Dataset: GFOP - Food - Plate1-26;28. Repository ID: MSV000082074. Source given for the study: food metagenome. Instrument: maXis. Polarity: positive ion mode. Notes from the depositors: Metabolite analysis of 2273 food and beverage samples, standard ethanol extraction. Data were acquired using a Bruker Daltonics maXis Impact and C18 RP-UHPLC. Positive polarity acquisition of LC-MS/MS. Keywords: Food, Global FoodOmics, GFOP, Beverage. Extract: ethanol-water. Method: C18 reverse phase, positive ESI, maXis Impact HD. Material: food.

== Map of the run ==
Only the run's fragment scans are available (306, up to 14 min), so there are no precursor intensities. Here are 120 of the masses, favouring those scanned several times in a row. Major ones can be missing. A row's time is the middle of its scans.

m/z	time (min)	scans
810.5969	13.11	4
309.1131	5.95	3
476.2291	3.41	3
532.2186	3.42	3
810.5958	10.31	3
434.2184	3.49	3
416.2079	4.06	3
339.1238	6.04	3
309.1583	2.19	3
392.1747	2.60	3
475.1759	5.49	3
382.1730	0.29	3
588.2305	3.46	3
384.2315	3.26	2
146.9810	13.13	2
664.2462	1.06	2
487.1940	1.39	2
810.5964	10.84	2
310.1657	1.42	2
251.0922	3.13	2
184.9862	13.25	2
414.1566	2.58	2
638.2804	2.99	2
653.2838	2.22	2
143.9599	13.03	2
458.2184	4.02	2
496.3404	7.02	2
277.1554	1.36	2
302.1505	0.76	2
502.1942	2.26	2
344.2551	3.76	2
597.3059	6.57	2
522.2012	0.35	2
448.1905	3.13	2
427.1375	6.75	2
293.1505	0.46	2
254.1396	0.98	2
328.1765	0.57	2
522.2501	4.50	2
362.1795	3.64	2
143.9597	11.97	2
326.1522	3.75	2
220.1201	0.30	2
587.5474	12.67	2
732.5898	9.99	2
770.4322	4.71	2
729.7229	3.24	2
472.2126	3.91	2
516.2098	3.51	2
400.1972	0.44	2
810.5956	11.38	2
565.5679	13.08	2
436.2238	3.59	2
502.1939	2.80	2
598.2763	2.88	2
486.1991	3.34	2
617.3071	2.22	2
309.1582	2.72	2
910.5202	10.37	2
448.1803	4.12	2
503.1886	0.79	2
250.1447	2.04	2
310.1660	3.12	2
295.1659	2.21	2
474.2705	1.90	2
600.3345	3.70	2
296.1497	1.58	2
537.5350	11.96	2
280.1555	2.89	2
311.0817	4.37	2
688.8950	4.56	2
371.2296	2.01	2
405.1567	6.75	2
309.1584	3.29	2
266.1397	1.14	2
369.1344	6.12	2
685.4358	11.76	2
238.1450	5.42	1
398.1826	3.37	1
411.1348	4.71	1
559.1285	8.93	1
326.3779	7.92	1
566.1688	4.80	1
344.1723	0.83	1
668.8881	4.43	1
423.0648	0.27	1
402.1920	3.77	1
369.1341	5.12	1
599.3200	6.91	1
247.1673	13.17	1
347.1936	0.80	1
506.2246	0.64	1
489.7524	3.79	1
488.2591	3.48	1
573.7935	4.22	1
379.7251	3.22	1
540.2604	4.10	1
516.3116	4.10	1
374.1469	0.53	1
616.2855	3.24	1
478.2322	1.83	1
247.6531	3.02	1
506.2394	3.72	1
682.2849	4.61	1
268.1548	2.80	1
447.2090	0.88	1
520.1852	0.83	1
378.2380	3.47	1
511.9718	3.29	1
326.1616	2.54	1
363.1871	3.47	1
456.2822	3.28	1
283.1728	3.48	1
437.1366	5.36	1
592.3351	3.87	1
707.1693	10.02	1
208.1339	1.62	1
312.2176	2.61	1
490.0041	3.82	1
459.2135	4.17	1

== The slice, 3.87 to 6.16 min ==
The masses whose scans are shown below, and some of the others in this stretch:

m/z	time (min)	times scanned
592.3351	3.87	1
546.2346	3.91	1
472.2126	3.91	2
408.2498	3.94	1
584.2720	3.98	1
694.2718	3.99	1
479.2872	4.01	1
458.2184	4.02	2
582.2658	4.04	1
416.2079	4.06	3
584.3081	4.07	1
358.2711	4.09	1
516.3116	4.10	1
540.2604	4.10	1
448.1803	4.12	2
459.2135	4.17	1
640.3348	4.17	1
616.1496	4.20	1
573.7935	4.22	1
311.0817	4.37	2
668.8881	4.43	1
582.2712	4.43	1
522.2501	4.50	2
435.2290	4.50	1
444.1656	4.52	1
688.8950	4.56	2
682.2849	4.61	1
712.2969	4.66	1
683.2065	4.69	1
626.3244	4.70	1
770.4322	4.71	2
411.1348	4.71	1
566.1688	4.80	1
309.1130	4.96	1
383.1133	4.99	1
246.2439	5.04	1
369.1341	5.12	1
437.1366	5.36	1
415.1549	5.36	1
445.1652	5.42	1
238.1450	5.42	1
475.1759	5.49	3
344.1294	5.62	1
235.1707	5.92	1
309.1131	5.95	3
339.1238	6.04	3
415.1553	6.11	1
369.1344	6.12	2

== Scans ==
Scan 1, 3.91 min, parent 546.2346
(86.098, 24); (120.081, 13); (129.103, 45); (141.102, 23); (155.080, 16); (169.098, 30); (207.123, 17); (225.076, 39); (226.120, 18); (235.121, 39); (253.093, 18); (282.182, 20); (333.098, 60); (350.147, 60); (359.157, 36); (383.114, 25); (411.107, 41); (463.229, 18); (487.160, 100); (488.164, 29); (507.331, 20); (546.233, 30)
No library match. No formula scored well. Fragments with one fitting formula: 120.081 C8H10N+, 86.098 C5H12N+. Possible markers: 86.098 (leucine or isoleucine immonium).

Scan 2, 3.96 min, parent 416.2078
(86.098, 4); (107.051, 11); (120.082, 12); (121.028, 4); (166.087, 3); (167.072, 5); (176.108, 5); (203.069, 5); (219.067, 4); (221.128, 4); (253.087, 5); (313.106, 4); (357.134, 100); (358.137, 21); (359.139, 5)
Ion formula probably C23H30NO6+. Confidence 0.59.
Peaks: 107.051: C7H7O+ | 120.082: C8H10N+ | 121.028: C7H5O2+ | 167.072: C9H11O3+ | 176.108: C11H14NO+ | 219.067: C12H11O4+ | 253.087: C16H13O3+ | 357.134: C20H21O6+

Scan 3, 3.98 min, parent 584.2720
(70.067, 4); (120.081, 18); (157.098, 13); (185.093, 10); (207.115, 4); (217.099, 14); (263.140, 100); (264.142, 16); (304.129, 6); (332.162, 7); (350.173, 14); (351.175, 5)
C29H38N5O8+; most likely C29H37N5O8 as [M+H]+. No structure assigned. Confidence 0.96. Likely class: Polypeptides.
Possible structures for C29H37N5O8 [M+H]+ (probability): NC(Cc1ccccc1)C(=O)NC(CO)C(=O)NC(CO)C(=O)N1CCCC1C(=O)NC(Cc1ccccc1)C(=O)O (in silico) 0.18 | NC(CO)C(=O)NC(Cc1ccccc1)C(=O)NC(CO)C(=O)N1CCCC1C(=O)NC(Cc1ccccc1)C(=O)O (in silico) 0.03 | not listed 0.79
Peaks: 120.081: C8H10N+ | 157.098: C7H13N2O2+ | 185.093: C8H13N2O3+ | 207.115: C11H15N2O2+ | 217.099: C12H13N2O2+ | 263.140: C14H19N2O3+ | 304.129: C15H18N3O4+ | 332.162: C17H22N3O4+ | 350.173: C17H24N3O5+

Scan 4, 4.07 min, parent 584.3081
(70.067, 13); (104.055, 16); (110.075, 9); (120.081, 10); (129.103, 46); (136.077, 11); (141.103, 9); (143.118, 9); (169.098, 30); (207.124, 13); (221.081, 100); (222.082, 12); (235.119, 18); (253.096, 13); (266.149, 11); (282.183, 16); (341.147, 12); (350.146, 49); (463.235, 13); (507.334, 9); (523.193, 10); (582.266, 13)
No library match. No formula scored well. Fragments with one fitting formula: 141.103 C7H13N2O+, 136.077 C8H10NO+, 120.081 C8H10N+.

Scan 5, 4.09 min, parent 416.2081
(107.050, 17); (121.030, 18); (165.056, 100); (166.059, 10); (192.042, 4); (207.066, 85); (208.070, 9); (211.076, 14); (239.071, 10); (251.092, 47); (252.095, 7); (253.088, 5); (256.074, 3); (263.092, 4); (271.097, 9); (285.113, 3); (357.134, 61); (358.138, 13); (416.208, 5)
Ion formula probably C23H30NO6+. Confidence 0.55.
Peaks: 107.050: C7H7O+ | 121.030: C7H5O2+ | 165.056: C9H9O3+ | 207.066: C11H11O4+ | 211.076: C14H11O2+ | 239.071: C15H11O3+ | 251.092: C13H15O5+ | 253.088: C16H13O3+ | 271.097: C16H15O4+ | 357.134: C20H21O6+ | 416.208: precursor

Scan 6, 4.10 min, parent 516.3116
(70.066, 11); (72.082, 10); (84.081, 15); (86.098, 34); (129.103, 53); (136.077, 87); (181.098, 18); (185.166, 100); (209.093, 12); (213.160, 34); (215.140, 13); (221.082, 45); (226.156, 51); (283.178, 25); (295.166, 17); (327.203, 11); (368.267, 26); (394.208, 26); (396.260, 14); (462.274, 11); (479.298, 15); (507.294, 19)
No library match. No formula scored well. Fragments with one fitting formula: 129.103 C6H13N2O+, 84.081 C5H10N+, 70.066 C4H8N+.

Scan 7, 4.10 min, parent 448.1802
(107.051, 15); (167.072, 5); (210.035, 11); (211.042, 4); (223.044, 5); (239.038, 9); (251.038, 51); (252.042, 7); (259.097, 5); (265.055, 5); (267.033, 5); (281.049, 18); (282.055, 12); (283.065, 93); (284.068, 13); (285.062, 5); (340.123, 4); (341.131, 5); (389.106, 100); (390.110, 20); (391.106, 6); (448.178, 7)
Ion formula probably C23H30NO6S+. Confidence 0.66.
Possible structures for C23H30NO6S [M]+ (probability): COc1cc(C=C(SCc2ccc(O)cc2)C(=O)OCC[N+](C)(C)C)cc(OC)c1O (in silico) 0.15 | not listed 0.85
Peaks: 107.051: C7H7O+ | 167.072: C9H11O3+ | 223.044: C11H11O3S+ | 239.038: C11H11O4S+ | 251.038: C12H11O4S+ | 259.097: C15H15O4+ | 265.055: C13H13O4S+ | 267.033: C12H11O5S+ | 281.049: C13H13O5S+ | 283.065: C13H15O5S+ | 389.106: C20H21O6S+ | 448.178: precursor

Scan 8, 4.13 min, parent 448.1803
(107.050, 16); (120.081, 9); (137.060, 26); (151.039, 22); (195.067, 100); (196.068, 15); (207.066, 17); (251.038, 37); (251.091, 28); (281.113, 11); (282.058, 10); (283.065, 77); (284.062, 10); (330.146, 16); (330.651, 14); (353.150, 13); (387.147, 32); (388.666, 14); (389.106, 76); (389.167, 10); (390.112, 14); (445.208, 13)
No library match. No formula scored well. Precursor loses C3H9N to 389.106. Fragments with one fitting formula: 120.081 C8H10N+, 107.050 C7H7O+.

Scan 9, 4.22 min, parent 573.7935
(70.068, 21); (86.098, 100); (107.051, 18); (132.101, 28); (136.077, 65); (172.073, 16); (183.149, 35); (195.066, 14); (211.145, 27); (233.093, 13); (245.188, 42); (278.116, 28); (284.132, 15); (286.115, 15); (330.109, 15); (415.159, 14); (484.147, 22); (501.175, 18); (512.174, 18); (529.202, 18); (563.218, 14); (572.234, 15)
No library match. No formula scored well. Fragments with one fitting formula: 136.077 C8H10NO+, 107.051 C7H7O+. Possible markers: 136.077 (tyrosine immonium).

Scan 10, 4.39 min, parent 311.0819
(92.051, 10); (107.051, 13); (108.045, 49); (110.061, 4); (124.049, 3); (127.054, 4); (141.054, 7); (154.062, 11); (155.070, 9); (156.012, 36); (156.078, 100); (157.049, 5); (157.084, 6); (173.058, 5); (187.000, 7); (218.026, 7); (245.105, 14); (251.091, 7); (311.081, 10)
Likely Sulfadimethoxine, COc1cc(NS(=O)(=O)c2ccc(N)cc2)nc(OC)n1 (C12H14N4O4S, [M+H]+). Confidence 0.77. Likely class: Benzene and substituted derivatives.
Possible structures for C12H14N4O4S [M+H]+ (probability): Sulfadimethoxine, COc1cc(NS(=O)(=O)c2ccc(N)cc2)nc(OC)n1 0.77 | sulphamoprine, COc1cc(OC)nc(NS(=O)(=O)c2ccc(N)cc2)n1 0.09 | Sulfadoxine, COc1ncnc(NS(=O)(=O)c2ccc(N)cc2)c1OC 0.05 | not listed 0.09
Peaks: 92.051: C6H6N+ (*c1ccc(N)cc1) | 107.051: C7H7O+ | 108.045: C6H6NO+ | 154.062: C6H8N3O2+ (*Nc1cc(OC)nc(OC)n1) | 156.012: C6H6NO2S+ (*S(=O)(=O)c1ccc(N)cc1) | 156.078: C6H10N3O2+ (*Nc1cc(OC)nc(OC)n1) | 245.105: C12H13N4O2+ | 311.081: precursor

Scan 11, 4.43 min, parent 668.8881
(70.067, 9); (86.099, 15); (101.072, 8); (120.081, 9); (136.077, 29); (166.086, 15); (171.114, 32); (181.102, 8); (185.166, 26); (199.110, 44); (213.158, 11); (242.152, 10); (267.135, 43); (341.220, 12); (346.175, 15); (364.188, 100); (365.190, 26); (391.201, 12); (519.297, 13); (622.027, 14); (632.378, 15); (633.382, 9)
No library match. No formula scored well. Fragments with one fitting formula: 136.077 C8H10NO+, 120.081 C8H10N+, 101.072 C4H9N2O+. Possible markers: 136.077 (tyrosine immonium).

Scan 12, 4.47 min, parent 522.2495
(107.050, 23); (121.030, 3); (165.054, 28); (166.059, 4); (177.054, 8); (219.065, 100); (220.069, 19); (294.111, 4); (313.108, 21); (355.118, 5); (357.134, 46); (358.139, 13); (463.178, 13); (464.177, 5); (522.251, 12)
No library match. No formula scored well. Precursor loses C3H9N to 463.178. Fragments with one fitting formula: 107.050 C7H7O+.

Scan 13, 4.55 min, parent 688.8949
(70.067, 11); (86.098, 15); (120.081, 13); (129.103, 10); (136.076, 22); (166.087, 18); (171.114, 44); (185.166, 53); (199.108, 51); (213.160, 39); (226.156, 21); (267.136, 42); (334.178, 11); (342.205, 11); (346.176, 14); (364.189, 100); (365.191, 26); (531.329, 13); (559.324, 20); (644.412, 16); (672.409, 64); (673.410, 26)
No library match. No formula scored well. Fragments with one fitting formula: 129.103 C6H13N2O+, 120.081 C8H10N+.

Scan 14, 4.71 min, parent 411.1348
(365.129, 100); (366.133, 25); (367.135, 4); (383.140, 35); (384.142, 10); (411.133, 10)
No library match. No formula scored well. Precursor loses CO to 383.140, CH2O2 to 365.129.

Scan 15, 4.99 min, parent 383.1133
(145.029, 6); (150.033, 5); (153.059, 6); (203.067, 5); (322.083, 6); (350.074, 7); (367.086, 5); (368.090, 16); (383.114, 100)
Ion formula probably C21H19O7+.

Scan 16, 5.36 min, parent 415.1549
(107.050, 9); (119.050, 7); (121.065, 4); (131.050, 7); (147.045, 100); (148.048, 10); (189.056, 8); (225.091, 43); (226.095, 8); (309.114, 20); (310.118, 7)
Ion formula probably C26H23O5+. Confidence 0.56.
Possible structures for C26H22O5 [M+H]+ (probability): O=C(C=Cc1ccc(O)cc1)C(Cc1ccc(O)cc1)C(=O)C=Cc1ccc(O)cc1 (in silico) 0.15 | not listed 0.85
Peaks: 107.050: C7H7O+ | 119.050: C8H7O+ | 121.065: C8H9O+ | 131.050: C9H7O+ | 147.045: C9H7O2+ | 189.056: C11H9O3+ | 309.114: C19H17O4+

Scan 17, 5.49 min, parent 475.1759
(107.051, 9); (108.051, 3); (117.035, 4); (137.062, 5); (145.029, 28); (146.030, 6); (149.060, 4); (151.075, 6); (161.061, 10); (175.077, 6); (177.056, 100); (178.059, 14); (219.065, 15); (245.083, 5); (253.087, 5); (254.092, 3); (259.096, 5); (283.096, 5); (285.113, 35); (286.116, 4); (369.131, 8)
C28H27O7+; most likely C28H26O7 as [M+H]+. No structure assigned. Confidence 0.97. Likely class: Diarylheptanoids.
Possible structures for C28H26O7 [M+H]+ (probability): COc1cc(C=CC(=O)C(Cc2ccc(O)cc2)C(=O)C=Cc2ccc(O)c(OC)c2)ccc1O 0.48 | COc1cc(C=CC(=O)CC(=O)C=Cc2ccc(O)c(OCCc3ccccc3O)c2)ccc1O 0.04 | COc1cc(C=CC(=O)CC(=O)C=Cc2ccc(OCc3ccc(O)cc3)c(OC)c2)ccc1O (in silico) 0.03 | not listed 0.45
Peaks: 145.029: C9H5O2+ | 149.060: C9H9O2+ | 151.075: C9H11O2+ | 161.061: C10H9O2+ | 175.077: C11H11O2+ | 177.056: C10H9O3+ | 219.065: C12H11O4+ | 245.083: C14H13O4+ | 253.087: C16H13O3+ | 285.113: C17H17O4+

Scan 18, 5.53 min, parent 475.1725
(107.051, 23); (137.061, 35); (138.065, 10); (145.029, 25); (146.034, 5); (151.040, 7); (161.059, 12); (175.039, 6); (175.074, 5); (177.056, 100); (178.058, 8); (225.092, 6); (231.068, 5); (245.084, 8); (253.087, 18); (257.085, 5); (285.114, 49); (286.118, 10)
C28H27O7+; most likely C28H26O7 as [M+H]+. No structure assigned. Confidence 0.95. Likely class: Diarylheptanoids.
Possible structures for C28H26O7 [M+H]+ (probability): COc1cc(C=CC(=O)C(Cc2ccc(O)cc2)C(=O)C=Cc2ccc(O)c(OC)c2)ccc1O 0.48 | COc1cc(C=CC(=O)CC(=O)C=Cc2ccc(O)c(OCCc3ccccc3O)c2)ccc1O 0.04 | COc1cc(C=CC(=O)CC(=O)C=Cc2ccc(OCc3ccc(O)cc3)c(OC)c2)ccc1O (in silico) 0.03 | not listed 0.45
Peaks: 107.051: C7H7O+ | 137.061: C8H9O2+ | 145.029: C9H5O2+ | 151.040: C8H7O3+ | 175.039: C10H7O3+ | 177.056: C10H9O3+ | 225.092: C15H13O2+ | 231.068: C13H11O4+ | 245.084: C14H13O4+ | 253.087: C16H13O3+ | 285.114: C17H17O4+

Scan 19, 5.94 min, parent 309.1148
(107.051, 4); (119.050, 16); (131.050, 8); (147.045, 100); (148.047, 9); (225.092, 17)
Putatively Bisdemethoxycurcumin (C19H16O4, [M+H]+): O=C(C=Cc1ccc(O)cc1)CC(=O)C=Cc1ccc(O)cc1 The isomer 5-hydroxy-1,7-bis(4-hydroxyphenyl)hepta-1,4,6-trien-3-one (O=C(C=Cc1ccc(O)cc1)C=C(O)C=Cc1ccc(O)cc1) fits about as well. (Diarylheptanoids).
Peaks: 119.050: C8H7O+ | 131.050: C9H7O+ | 147.045: C9H7O2+ | 225.092: C15H13O2+

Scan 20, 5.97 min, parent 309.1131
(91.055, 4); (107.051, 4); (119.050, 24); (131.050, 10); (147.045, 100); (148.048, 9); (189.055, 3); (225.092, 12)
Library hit: Bisdemethoxycurcumin; C19H16O4; [M+H]+; O=C(C=Cc1ccc(O)cc1)CC(=O)C=Cc1ccc(O)cc1. Belongs to Diarylheptanoids.
Peaks: 91.055: C7H7+ benzyl/tropylium | 107.051: C7H7O+ | 119.050: C8H7O+ (*C=Cc1ccc(O)cc1) | 131.050: C9H7O+ | 147.045: C9H7O2+ coumaroyl acylium | 189.055: C11H9O3+ (*C(=O)CC(=O)C=Cc1ccc(O)cc1) | 225.092: C15H13O2+

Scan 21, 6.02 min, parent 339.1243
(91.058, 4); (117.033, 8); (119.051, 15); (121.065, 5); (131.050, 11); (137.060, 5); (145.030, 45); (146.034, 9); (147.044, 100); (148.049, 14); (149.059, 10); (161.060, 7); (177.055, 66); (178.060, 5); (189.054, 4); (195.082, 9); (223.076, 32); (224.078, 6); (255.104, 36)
Putatively Demethoxycurcumin (C20H18O5, [M+H]+): COc1cc(C=CC(=O)CC(=O)C=Cc2ccc(O)cc2)ccc1O. Compound class: Phenylpropanoids and polyketides > Diarylheptanoids.
Peaks: 121.065: C8H9O+ (*C=Cc1ccc(O)cc1) | 131.050: C9H7O+ | 137.060: C8H9O2+ | 145.030: C9H5O2+ | 161.060: C10H9O2+ (*CC(=O)C=Cc1ccc(O)cc1) | 177.055: C10H9O3+ feruloyl acylium | 195.082: C14H11O+ | 223.076: C15H11O2+ | 255.104: C16H15O3+

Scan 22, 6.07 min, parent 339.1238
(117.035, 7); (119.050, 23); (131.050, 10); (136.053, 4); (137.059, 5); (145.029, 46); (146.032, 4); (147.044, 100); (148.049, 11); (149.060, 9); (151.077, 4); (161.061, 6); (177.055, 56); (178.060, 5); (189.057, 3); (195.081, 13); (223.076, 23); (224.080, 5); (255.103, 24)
[M+H]+ of Demethoxycurcumin (C20H18O5); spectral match. COc1cc(C=CC(=O)CC(=O)C=Cc2ccc(O)cc2)ccc1O.
Peaks: 119.050: C8H7O+ (*C=Cc1ccc(O)cc1) | 131.050: C9H7O+ | 145.029: C9H5O2+ | 147.044: C9H7O2+ coumaroyl acylium | 149.060: C9H9O2+ | 161.061: C10H9O2+ (*CC(=O)C=Cc1ccc(O)cc1) | 177.055: C10H9O3+ feruloyl acylium | 189.057: C11H9O3+ | 195.081: C14H11O+ | 223.076: C15H11O2+ | 255.103: C16H15O3+

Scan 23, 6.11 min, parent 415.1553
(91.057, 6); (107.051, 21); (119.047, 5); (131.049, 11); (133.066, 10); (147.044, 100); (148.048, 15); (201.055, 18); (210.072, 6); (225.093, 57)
Ion formula probably C26H23O5+. Confidence 0.56.
Possible structures for C26H22O5 [M+H]+ (probability): O=C(C=Cc1ccc(O)cc1)C(Cc1ccc(O)cc1)C(=O)C=Cc1ccc(O)cc1 (in silico) 0.15 | not listed 0.85
Peaks: 133.066: C9H9O+ | 147.044: C9H7O2+ | 201.055: C12H9O3+ | 225.093: C15H13O2+

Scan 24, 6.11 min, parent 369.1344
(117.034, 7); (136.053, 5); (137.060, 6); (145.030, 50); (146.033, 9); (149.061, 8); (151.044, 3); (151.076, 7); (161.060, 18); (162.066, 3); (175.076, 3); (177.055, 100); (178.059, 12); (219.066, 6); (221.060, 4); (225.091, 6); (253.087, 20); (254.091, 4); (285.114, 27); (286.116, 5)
C21H20O6, seen as [M+H]+. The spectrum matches curcumin, COc1cc(C=CC(=O)CC(=O)C=Cc2ccc(O)c(OC)c2)ccc1O (MSI level 2). Alternative with the same formula: COc1cc(C=CC(=O)C=C(O)C=Cc2ccc(O)c(OC)c2)ccc1O.
Peaks: 117.034: C8H5O+ | 137.060: C8H9O2+ | 145.030: C9H5O2+ | 149.061: C9H9O2+ | 151.076: C9H11O2+ | 161.060: C10H9O2+ | 175.076: C11H11O2+ | 177.055: C10H9O3+ | 219.066: C12H11O4+ | 253.087: C16H13O3+ | 285.114: C17H17O4+

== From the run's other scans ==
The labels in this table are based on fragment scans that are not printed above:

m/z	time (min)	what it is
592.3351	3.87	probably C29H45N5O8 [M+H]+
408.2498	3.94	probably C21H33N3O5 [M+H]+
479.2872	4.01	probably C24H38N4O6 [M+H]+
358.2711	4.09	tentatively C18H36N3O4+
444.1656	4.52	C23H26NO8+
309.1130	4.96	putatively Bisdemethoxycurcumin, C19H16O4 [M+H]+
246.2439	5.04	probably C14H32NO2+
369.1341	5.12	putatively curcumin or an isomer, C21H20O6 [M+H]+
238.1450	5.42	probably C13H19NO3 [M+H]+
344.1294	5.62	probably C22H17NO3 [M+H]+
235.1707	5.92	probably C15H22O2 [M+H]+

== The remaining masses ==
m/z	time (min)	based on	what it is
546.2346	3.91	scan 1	unlabelled
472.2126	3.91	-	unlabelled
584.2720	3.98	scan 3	probably C29H37N5O8 [M+H]+
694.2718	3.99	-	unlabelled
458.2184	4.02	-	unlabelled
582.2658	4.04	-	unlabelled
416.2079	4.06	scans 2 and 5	tentatively C23H30NO6+
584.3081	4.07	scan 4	unlabelled
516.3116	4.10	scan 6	unlabelled
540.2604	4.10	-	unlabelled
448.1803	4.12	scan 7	tentatively C23H30NO6S+
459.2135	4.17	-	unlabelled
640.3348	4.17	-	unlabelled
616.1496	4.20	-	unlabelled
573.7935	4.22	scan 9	unlabelled
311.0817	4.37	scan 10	likely Sulfadimethoxine, C12H14N4O4S [M+H]+, often an added standard
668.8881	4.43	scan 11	unlabelled
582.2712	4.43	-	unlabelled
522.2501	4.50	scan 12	unlabelled
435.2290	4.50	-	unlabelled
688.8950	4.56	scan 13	unlabelled
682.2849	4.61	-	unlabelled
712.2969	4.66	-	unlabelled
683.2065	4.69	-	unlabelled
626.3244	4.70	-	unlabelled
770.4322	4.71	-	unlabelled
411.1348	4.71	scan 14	unlabelled
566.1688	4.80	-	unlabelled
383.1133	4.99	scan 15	tentatively C21H19O7+
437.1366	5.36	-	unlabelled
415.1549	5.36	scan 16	tentatively C26H23O5+
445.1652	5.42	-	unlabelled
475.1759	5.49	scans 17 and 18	probably C28H26O7 [M+H]+
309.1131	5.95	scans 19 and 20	putatively Bisdemethoxycurcumin or an isomer, C19H16O4 [M+H]+
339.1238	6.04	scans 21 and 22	putatively Demethoxycurcumin, C20H18O5 [M+H]+
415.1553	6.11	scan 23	tentatively C26H23O5+
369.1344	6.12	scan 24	putatively curcumin or an isomer, C21H20O6 [M+H]+